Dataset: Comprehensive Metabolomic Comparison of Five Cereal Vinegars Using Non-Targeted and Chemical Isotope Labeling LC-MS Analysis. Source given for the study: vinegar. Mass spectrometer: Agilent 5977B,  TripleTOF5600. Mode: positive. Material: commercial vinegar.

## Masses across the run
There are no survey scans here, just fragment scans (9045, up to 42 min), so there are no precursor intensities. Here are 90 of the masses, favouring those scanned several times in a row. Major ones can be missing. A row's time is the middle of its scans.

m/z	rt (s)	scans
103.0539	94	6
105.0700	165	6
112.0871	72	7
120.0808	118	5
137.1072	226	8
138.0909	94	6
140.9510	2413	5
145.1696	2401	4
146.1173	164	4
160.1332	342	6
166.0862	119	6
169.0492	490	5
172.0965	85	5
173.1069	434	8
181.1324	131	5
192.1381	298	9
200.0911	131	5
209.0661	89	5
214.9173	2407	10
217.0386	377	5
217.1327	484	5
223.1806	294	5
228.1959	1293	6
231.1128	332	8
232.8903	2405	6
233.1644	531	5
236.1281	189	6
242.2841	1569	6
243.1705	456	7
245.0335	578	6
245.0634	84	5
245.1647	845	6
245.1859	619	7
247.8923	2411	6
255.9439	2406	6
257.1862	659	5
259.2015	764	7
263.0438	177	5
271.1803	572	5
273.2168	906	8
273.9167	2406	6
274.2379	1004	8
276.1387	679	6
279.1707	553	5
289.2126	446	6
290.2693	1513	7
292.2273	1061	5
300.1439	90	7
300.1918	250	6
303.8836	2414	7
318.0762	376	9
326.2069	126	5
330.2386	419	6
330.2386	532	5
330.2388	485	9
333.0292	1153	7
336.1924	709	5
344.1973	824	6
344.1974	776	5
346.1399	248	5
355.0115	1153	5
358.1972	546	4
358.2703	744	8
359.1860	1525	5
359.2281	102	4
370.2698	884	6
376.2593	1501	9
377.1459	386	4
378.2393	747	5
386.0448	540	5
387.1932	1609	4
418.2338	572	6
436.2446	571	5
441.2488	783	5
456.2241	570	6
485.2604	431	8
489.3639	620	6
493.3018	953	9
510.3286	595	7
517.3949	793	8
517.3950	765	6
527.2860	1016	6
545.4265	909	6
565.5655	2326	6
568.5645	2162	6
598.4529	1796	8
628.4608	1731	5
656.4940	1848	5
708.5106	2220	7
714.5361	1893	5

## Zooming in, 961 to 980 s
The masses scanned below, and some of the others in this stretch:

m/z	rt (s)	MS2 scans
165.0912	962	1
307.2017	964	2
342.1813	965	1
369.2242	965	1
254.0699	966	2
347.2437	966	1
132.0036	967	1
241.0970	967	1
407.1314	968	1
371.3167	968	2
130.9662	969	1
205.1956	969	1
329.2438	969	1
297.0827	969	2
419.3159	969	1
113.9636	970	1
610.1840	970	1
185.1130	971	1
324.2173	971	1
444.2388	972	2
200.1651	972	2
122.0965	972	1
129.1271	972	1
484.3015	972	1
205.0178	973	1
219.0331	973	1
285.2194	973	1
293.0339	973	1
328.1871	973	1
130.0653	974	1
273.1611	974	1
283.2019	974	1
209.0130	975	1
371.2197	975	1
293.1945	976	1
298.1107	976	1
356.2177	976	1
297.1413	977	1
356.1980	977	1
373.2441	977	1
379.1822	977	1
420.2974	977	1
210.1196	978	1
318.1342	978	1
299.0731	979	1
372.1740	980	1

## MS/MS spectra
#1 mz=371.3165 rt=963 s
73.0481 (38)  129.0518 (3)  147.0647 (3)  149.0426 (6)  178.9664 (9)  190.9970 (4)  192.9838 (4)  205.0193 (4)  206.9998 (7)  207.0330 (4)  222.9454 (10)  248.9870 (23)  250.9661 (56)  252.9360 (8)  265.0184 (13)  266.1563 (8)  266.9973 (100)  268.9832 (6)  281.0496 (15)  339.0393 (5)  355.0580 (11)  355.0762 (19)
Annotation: Likely siloxane background ion. Confidence 0.95.

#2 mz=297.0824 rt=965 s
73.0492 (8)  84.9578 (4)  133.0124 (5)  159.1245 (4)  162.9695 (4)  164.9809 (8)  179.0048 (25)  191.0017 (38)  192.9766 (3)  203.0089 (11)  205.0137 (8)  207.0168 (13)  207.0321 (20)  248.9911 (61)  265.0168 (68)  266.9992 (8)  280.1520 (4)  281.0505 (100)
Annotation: Likely siloxane background ion. Confidence 0.95.

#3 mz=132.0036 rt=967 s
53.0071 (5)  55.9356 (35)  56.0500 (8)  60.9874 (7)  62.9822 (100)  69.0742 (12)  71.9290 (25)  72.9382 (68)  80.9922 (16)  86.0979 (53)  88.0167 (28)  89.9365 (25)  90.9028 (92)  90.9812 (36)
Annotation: Likely inorganic or metal-containing ion. Confidence 0.80.

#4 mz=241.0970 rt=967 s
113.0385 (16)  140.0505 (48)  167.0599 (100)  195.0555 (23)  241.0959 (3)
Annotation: Tentatively CCOC(=O)c1cc2c(cn1)[nH]c1ccccc12 (C14H12N2O2, [M+H]+). Confidence 0.57.
Chance of each structure for C14H12N2O2 [M+H]+:
  CCOC(=O)c1cc2c(cn1)[nH]c1ccccc12 (0.57)
  1-Ethoxycarbonyl-beta-carboline, CCOC(=O)c1nccc2c1[nH]c1ccccc12 (0.21)
  none of these (0.22)
Assigned peaks:
  m/z 241.0959 C14H13N2O2+ precursor
  m/z 195.0555 C12H7N2O+ loss of C2H6O
  m/z 167.0599 C11H7N2+ loss of C3H6O2
  m/z 140.0505 C10H6N+
  m/z 113.0385 C9H5+

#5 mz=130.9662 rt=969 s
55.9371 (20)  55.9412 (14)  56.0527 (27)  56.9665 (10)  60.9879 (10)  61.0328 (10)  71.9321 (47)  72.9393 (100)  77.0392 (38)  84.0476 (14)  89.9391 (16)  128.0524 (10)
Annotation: Likely inorganic or metal-containing ion. Confidence 0.80.

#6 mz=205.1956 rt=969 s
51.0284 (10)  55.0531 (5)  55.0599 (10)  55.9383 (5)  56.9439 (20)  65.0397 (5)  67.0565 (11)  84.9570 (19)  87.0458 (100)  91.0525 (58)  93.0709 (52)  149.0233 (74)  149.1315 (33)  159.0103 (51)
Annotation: Best ion formula, uncertain: C15H25+. This spectrum alone may not be enough to confirm it. Some main peaks are unassigned, so the spectrum may be mixed.

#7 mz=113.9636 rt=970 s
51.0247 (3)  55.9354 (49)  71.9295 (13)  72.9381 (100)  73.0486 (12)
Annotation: Likely inorganic or metal-containing ion. Confidence 0.80.

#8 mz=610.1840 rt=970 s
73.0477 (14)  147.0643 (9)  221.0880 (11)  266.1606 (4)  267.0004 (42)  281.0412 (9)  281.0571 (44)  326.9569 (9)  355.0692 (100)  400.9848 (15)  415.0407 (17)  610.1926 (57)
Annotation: Likely siloxane background ion. Confidence 0.95.

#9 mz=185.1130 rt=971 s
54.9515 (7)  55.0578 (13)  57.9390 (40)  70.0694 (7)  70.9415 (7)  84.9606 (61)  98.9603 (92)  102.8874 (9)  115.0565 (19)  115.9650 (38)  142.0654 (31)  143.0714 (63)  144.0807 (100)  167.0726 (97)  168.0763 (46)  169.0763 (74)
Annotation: No confident formula. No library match.

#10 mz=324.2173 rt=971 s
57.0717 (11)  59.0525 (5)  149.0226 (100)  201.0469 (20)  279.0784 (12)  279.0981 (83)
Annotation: C18H30NO4+; most likely C18H26O4 as [M+NH4]+. No structure assigned.

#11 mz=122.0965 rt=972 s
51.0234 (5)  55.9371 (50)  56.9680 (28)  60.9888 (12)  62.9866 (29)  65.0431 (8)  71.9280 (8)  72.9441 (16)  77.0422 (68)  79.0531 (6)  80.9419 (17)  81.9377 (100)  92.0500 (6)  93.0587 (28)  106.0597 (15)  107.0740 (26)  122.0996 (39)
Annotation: C8H12N+; most likely C8H11N as [M+H]+. No structure assigned. Some main peaks are unassigned, so the spectrum may be mixed.

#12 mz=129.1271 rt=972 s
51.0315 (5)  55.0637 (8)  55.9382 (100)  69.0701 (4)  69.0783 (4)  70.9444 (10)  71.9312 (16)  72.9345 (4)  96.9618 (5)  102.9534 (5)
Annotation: C8H17O+; most likely C8H16O as [M+H]+. No structure assigned. Some main peaks are unassigned, so the spectrum may be mixed.

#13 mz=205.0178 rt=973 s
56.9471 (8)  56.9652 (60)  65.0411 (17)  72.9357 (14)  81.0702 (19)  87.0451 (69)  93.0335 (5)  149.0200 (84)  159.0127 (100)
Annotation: Precursor loses CH2O2 to 159.0127. Fragments with one fitting formula: 87.0451 C4H7O2+, 81.0702 C6H9+. No confident formula. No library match.

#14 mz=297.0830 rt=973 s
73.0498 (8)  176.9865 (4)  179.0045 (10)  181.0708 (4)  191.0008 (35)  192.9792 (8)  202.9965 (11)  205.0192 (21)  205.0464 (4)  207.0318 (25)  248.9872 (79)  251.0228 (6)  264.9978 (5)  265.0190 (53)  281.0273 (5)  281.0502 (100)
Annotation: Likely siloxane background ion. Confidence 0.95.

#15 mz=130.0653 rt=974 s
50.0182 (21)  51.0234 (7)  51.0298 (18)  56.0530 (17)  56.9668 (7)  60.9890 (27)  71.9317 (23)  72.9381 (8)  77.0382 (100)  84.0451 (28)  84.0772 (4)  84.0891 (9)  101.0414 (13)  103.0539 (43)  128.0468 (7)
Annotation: Precursor loses HCN to 103.0539. Formula candidates: C9H8N+ 0.83. Under C9H8N+: assigned ions: 103.0539 C8H7+, 77.0382 C6H5+. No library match.

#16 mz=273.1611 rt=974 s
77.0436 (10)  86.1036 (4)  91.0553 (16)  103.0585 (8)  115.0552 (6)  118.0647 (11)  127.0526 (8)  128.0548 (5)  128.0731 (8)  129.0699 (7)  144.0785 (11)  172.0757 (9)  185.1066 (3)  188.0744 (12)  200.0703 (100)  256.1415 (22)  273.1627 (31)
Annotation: Fragments with one fitting formula: 129.0699 C10H9+, 118.0647 C8H8N+, 115.0552 C9H7+, 91.0553 C7H7+. Formula candidates: C16H21N2O2+ 0.15. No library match.

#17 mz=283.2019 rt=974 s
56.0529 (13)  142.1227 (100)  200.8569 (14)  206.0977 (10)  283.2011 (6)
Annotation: C15H27N2O3+; most likely C15H26N2O3 as [M+H]+. No structure assigned. Confidence 0.79.
Assigned peaks:
  m/z 283.2011 C15H27N2O3+ precursor
  m/z 142.1227 C8H16NO+

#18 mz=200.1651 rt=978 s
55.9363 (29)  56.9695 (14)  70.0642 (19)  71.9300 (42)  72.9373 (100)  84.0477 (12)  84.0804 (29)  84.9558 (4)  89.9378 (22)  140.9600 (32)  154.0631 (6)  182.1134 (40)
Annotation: Fragments with one fitting formula: 84.0804 C5H10N+, 70.0642 C4H8N+. No confident formula. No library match.

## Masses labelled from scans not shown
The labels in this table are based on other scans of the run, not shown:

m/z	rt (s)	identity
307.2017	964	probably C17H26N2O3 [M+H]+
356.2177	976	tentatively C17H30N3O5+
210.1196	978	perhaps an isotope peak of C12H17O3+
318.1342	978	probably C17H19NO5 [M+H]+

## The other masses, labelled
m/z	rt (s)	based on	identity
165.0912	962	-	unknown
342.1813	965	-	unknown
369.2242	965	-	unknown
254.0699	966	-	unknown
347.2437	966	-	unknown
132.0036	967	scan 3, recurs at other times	probably an inorganic or metal-containing ion (perhaps background, or a peak's tail)
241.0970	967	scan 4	tentatively CCOC(=O)c1cc2c(cn1)[nH]c1ccccc12, C14H12N2O2 [M+H]+
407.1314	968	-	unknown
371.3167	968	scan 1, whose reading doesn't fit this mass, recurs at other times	unknown (perhaps background, or a peak's tail)
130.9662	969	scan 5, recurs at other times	probably an inorganic or metal-containing ion (perhaps background, or a peak's tail)
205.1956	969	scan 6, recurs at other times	tentatively C15H25+ (the spectrum may be mixed) (perhaps background, or a peak's tail)
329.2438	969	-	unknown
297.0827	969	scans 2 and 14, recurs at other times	probably a siloxane background ion (perhaps background, or a peak's tail)
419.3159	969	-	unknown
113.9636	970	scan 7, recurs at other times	probably an inorganic or metal-containing ion (perhaps background, or a peak's tail)
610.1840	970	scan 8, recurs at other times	probably a siloxane background ion (perhaps background, or a peak's tail)
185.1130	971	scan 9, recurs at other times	unknown (perhaps background, or a peak's tail)
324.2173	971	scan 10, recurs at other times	probably C18H26O4 [M+NH4]+ (perhaps background, or a peak's tail)
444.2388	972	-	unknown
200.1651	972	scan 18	unknown
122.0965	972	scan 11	probably C8H11N [M+H]+ (the spectrum may be mixed)
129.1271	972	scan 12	probably C8H16O [M+H]+ (the spectrum may be mixed)
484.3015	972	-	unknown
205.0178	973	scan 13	unknown
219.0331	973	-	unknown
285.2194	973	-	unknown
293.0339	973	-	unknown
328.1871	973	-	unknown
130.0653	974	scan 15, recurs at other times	unknown (perhaps background, or a peak's tail)
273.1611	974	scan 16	unknown
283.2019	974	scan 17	probably C15H26N2O3 [M+H]+
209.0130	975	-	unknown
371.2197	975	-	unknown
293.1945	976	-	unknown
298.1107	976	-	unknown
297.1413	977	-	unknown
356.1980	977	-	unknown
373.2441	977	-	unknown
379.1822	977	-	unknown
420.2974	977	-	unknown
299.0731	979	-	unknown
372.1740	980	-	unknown